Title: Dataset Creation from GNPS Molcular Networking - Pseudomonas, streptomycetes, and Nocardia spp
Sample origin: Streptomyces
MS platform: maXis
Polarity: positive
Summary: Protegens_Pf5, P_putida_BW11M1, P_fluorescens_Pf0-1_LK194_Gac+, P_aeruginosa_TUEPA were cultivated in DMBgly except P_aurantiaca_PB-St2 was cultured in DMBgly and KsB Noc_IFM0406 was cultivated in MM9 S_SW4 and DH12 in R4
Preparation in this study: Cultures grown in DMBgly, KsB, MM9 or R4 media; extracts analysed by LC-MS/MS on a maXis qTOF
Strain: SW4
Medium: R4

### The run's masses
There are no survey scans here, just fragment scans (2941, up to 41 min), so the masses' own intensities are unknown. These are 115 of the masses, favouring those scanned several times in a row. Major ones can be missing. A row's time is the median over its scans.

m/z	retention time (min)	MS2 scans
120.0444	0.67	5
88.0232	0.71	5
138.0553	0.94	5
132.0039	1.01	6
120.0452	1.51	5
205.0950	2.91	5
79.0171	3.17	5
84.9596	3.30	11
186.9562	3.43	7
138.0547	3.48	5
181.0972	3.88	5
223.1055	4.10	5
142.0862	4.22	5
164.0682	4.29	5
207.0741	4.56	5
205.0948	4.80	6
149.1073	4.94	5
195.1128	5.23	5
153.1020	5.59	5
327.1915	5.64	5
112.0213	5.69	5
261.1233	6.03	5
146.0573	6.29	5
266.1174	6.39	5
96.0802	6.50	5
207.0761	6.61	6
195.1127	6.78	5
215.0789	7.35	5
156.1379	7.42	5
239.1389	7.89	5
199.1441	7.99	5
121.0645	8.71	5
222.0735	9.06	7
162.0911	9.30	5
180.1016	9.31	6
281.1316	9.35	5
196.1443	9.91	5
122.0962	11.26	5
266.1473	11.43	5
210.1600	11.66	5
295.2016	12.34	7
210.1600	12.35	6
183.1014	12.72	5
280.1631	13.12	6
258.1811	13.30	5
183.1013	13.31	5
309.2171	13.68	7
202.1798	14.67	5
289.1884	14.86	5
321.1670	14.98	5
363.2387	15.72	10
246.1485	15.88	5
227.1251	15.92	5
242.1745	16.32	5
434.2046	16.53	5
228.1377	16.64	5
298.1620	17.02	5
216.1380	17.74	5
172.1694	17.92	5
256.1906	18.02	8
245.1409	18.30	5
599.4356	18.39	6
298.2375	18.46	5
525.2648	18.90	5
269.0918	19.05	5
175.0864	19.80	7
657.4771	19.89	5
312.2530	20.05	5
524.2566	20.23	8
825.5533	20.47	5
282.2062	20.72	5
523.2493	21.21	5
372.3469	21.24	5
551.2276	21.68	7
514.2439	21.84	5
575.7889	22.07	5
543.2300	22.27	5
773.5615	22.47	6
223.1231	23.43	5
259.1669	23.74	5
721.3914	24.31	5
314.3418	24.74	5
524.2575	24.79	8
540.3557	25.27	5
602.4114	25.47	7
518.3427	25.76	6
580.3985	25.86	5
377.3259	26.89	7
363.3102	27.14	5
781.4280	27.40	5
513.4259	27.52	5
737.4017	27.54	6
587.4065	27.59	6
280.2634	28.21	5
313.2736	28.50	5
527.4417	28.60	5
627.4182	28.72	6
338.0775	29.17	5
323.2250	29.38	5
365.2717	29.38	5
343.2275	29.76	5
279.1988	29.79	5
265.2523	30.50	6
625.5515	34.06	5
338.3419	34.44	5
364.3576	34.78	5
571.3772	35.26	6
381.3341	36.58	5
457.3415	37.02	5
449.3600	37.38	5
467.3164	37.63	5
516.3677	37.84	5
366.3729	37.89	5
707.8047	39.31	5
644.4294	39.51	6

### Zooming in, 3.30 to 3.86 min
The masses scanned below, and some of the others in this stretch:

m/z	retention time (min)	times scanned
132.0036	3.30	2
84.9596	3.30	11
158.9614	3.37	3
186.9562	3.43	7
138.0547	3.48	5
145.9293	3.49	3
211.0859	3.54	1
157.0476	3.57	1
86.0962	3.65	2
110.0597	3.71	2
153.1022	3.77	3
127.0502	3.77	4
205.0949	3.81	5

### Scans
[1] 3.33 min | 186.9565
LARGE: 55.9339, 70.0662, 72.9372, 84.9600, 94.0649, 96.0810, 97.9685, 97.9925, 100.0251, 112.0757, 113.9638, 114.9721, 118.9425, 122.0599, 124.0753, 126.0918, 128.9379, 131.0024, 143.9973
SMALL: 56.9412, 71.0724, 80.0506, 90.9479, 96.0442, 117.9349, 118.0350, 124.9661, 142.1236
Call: Likely iron adduct ion: FeC4H5NO4+.

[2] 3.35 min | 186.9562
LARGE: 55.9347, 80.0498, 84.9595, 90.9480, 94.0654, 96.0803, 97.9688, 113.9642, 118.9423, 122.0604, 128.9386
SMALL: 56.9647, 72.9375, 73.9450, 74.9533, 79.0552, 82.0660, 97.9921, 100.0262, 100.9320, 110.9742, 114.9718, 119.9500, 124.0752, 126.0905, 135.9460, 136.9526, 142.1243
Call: Likely iron adduct ion: FeC4H5NO4+.

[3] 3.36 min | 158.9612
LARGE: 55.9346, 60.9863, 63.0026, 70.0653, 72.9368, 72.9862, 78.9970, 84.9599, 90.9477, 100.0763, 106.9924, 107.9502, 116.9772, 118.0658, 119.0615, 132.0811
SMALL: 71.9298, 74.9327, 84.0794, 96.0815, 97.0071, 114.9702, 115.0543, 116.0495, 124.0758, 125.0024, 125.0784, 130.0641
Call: Likely inorganic or metal-containing ion.

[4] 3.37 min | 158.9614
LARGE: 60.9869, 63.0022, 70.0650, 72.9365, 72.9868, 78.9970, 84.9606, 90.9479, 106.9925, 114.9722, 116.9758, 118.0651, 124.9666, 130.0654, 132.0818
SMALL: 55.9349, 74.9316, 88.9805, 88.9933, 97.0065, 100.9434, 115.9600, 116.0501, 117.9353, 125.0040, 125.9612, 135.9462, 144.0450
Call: Likely salt cluster ion.

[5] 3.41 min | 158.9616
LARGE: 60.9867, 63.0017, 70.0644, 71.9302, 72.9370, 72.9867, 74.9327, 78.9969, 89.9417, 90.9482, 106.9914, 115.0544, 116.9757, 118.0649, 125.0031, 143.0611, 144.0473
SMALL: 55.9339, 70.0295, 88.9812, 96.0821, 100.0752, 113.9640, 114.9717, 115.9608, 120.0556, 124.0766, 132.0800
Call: Likely salt cluster ion.

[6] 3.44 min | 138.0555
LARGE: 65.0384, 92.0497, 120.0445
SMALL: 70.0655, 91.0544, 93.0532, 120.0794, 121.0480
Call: Ion formula C7H8NO2+; adduct and structure open. Likely class: Benzene and substituted derivatives.
Assigned peaks:
120.0445 C7H6NO+
92.0497 C6H6N+
65.0384 C5H5+

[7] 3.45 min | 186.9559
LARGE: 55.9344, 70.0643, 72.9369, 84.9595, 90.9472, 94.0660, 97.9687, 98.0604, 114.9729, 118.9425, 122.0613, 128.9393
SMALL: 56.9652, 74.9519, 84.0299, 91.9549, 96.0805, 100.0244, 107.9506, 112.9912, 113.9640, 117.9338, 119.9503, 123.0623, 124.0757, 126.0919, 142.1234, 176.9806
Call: Likely iron adduct ion: FeC4H5NO4+.

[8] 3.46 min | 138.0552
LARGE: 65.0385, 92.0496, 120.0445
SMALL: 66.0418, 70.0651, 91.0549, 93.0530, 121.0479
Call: Ion formula C7H8NO2+; adduct and structure open. Likely class: Benzene and substituted derivatives.
Assigned peaks:
120.0445 C7H6NO+
92.0496 C6H6N+
65.0385 C5H5+

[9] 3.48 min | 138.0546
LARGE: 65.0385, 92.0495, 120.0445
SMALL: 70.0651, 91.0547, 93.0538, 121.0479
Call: Ion formula C7H8NO2+; adduct and structure open. Likely class: Benzene and substituted derivatives.
Assigned peaks:
120.0445 C7H6NO+
92.0495 C6H6N+
65.0385 C5H5+

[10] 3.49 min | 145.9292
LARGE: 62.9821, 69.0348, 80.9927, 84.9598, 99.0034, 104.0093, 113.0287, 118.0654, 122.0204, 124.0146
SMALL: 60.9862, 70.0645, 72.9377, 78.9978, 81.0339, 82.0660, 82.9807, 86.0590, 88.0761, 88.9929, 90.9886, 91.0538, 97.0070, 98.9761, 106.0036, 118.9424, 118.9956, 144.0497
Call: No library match. No formula scored well.

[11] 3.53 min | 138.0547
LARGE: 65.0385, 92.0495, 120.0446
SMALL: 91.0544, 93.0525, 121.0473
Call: Ion formula C7H8NO2+; adduct and structure open. Likely class: Benzene and substituted derivatives.
Assigned peaks:
120.0446 C7H6NO+
92.0495 C6H6N+
65.0385 C5H5+

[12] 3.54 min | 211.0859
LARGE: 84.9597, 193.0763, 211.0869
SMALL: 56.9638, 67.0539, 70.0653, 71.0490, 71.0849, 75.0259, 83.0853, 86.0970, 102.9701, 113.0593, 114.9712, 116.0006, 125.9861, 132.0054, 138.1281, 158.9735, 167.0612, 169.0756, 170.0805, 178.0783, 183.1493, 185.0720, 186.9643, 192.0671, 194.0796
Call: Likely calcium adduct ion: CaC7H18NO2Na+.

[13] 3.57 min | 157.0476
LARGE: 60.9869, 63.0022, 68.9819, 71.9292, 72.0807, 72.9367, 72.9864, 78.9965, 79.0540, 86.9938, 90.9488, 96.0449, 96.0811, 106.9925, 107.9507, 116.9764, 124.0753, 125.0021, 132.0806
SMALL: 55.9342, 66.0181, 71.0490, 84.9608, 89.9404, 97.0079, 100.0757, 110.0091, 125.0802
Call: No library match. No formula scored well. Fragments with one fitting formula: 79.0540 C6H7+, 71.0490 C4H7O+.

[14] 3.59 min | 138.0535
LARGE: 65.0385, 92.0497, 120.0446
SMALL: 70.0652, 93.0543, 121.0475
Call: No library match. No formula scored well. Fragments with one fitting formula: 92.0497 C6H6N+, 65.0385 C5H5+.

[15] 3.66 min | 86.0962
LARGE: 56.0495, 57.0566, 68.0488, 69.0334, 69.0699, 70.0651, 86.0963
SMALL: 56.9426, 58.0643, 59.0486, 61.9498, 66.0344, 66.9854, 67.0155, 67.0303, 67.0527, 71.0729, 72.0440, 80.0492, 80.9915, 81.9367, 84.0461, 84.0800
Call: Tentatively Piperidine, C1CCNCC1 (C5H11N, [M+H]+). This scan alone may not settle the call.
Assigned peaks:
86.0963 precursor
70.0651 C4H8N+
69.0699 C5H9+
58.0643 C3H8N+
56.0495 C3H6N+
Possible structures for C5H11N [M+H]+ (probability):
Piperidine, C1CCNCC1, p=62%
pentan-2-imine, CCCC(C)=N, p=9%
none of these, p=29%

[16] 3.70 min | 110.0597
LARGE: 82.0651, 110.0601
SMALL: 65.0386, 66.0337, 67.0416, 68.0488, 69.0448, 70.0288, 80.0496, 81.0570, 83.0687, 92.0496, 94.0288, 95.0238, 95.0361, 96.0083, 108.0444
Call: C6H8NO+; most likely C6H7NO as [M+H]+. No structure assigned. Likely class: Pyridines and derivatives.
Assigned peaks:
110.0601 precursor
94.0288 C5H4NO+
92.0496 C6H6N+
82.0651 C5H8N+
80.0496 C5H6N+
70.0288 C3H4NO+
68.0488 C4H6N+
65.0386 C5H5+
Possible structures for C6H7NO [M+H]+ (probability):
3-Hydroxy-2-methylpyridine, Cc1ncccc1O, p=16%
6-Methyl-3-hydroxypyridine, Cc1ccc(O)cn1, p=4%
none of these, p=80%

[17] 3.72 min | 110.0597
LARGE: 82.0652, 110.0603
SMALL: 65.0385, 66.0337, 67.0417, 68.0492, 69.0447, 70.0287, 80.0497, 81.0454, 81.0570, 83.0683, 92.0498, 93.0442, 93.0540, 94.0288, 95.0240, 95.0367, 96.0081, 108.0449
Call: C6H8NO+; most likely C6H7NO as [M+H]+. No structure assigned. Likely class: Pyridines and derivatives.
Assigned peaks:
110.0603 precursor
94.0288 C5H4NO+
92.0498 C6H6N+
82.0652 C5H8N+
80.0497 C5H6N+
70.0287 C3H4NO+
68.0492 C4H6N+
66.0337 C4H4N+
65.0385 C5H5+
Possible structures for C6H7NO [M+H]+ (probability):
3-Hydroxy-2-methylpyridine, Cc1ncccc1O, p=15%
6-Methyl-3-hydroxypyridine, Cc1ccc(O)cn1, p=4%
none of these, p=81%

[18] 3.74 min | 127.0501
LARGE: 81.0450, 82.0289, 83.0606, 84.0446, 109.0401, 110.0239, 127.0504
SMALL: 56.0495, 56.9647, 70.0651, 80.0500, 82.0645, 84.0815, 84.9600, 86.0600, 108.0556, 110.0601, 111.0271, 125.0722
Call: C5H7N2O2+; most likely C5H6N2O2 as [M+H]+. No structure assigned.
Assigned peaks:
127.0504 precursor
110.0239 C5H4NO2+
109.0401 C5H5N2O+
84.0446 C4H6NO+
83.0606 C4H7N2+
82.0289 C4H4NO+
81.0450 C4H5N2+
56.0495 C3H6N+
Possible structures for C5H6N2O2 [M+H]+ (probability):
Thymine, Cc1cnc(O)nc1O, p=34%
6-hydroxy-5-methyl-1H-pyrazin-2-one, Cc1ncc(=O)[nH]c1O, p=4%
none of these, p=62%

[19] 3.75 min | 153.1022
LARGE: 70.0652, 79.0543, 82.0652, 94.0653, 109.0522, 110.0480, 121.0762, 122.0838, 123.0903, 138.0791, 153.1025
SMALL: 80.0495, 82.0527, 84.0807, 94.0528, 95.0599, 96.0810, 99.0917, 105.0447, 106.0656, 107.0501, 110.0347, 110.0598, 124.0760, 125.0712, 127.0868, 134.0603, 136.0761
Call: Ion formula C8H13N2O+; adduct and structure open.
Assigned peaks:
153.1025 precursor
138.0791 C7H10N2O+•
136.0761 C8H10NO+
127.0868 C6H11N2O+
125.0712 C6H9N2O+
124.0760 C7H10NO+
122.0838 C7H10N2+•
121.0762 C7H9N2+
110.0598 C6H8NO+
110.0480 C5H6N2O+•
109.0522 C6H7NO+•
107.0501 C7H7O+
106.0656 C7H8N+
105.0447 C6H5N2+
99.0917 C5H11N2+
96.0810 C6H10N+
95.0599 C5H7N2+
94.0653 C6H8N+
84.0807 C5H10N+
82.0652 C5H8N+
80.0495 C5H6N+
79.0543 C6H7+
70.0652 C4H8N+

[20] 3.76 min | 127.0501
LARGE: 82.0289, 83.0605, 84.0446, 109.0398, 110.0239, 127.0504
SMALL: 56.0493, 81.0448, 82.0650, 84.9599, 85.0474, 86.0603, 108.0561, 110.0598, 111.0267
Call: C5H7N2O2+; most likely C5H6N2O2 as [M+H]+. No structure assigned. Likely class: Diazines.
Assigned peaks:
127.0504 precursor
110.0239 C5H4NO2+
109.0398 C5H5N2O+
84.0446 C4H6NO+
83.0605 C4H7N2+
82.0289 C4H4NO+
81.0448 C4H5N2+
Possible structures for C5H6N2O2 [M+H]+ (probability):
Thymine, Cc1cnc(O)nc1O, p=34%
6-hydroxy-5-methyl-1H-pyrazin-2-one, Cc1ncc(=O)[nH]c1O, p=4%
none of these, p=62%

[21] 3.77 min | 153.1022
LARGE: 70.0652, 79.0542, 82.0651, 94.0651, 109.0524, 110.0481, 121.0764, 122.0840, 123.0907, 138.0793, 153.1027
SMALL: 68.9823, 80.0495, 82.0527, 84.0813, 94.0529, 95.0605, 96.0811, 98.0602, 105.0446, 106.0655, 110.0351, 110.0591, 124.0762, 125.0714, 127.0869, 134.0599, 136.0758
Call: Ion formula C8H13N2O+; adduct and structure open.
Assigned peaks:
153.1027 precursor
138.0793 C7H10N2O+•
136.0758 C8H10NO+
127.0869 C6H11N2O+
125.0714 C6H9N2O+
124.0762 C7H10NO+
122.0840 C7H10N2+•
121.0764 C7H9N2+
110.0481 C5H6N2O+•
109.0524 C6H7NO+•
106.0655 C7H8N+
105.0446 C6H5N2+
98.0602 C5H8NO+
96.0811 C6H10N+
95.0605 C5H7N2+
94.0651 C6H8N+
84.0813 C5H10N+
82.0651 C5H8N+
80.0495 C5H6N+
79.0542 C6H7+
70.0652 C4H8N+

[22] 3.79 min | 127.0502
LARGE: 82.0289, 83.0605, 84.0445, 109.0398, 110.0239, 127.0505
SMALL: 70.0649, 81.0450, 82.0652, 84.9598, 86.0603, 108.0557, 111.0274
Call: C5H7N2O2+; most likely C5H6N2O2 as [M+H]+. No structure assigned.
Assigned peaks:
127.0505 precursor
110.0239 C5H4NO2+
109.0398 C5H5N2O+
84.0445 C4H6NO+
83.0605 C4H7N2+
82.0289 C4H4NO+
81.0450 C4H5N2+
Possible structures for C5H6N2O2 [M+H]+ (probability):
Thymine, Cc1cnc(O)nc1O, p=34%
6-hydroxy-5-methyl-1H-pyrazin-2-one, Cc1ncc(=O)[nH]c1O, p=4%
none of these, p=62%

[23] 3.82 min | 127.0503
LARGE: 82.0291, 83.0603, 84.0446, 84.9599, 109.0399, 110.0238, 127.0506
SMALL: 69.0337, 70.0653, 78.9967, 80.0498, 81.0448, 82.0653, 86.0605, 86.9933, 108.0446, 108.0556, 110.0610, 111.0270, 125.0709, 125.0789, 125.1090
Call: C5H7N2O2+; most likely C5H6N2O2 as [M+H]+. No structure assigned. Likely class: Diazines.
Assigned peaks:
127.0506 precursor
110.0238 C5H4NO2+
109.0399 C5H5N2O+
84.0446 C4H6NO+
83.0603 C4H7N2+
82.0291 C4H4NO+
81.0448 C4H5N2+
69.0337 C4H5O+
Possible structures for C5H6N2O2 [M+H]+ (probability):
Thymine, Cc1cnc(O)nc1O, p=33%
6-hydroxy-5-methyl-1H-pyrazin-2-one, Cc1ncc(=O)[nH]c1O, p=4%
none of these, p=63%

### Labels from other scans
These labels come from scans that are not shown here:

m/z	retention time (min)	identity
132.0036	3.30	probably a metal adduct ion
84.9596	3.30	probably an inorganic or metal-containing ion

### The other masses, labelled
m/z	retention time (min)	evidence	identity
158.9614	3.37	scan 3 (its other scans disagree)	probably an inorganic or metal-containing ion
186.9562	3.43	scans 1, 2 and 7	probably an iron adduct ion
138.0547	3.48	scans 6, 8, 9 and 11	C7H8NO2+
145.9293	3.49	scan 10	unknown
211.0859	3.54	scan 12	probably a calcium adduct ion
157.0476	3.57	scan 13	unknown
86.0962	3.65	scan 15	tentatively Piperidine, C5H11N [M+H]+
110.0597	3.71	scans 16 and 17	probably C6H7NO [M+H]+
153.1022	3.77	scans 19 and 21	C8H13N2O+
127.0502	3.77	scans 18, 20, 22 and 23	probably C5H6N2O2 [M+H]+
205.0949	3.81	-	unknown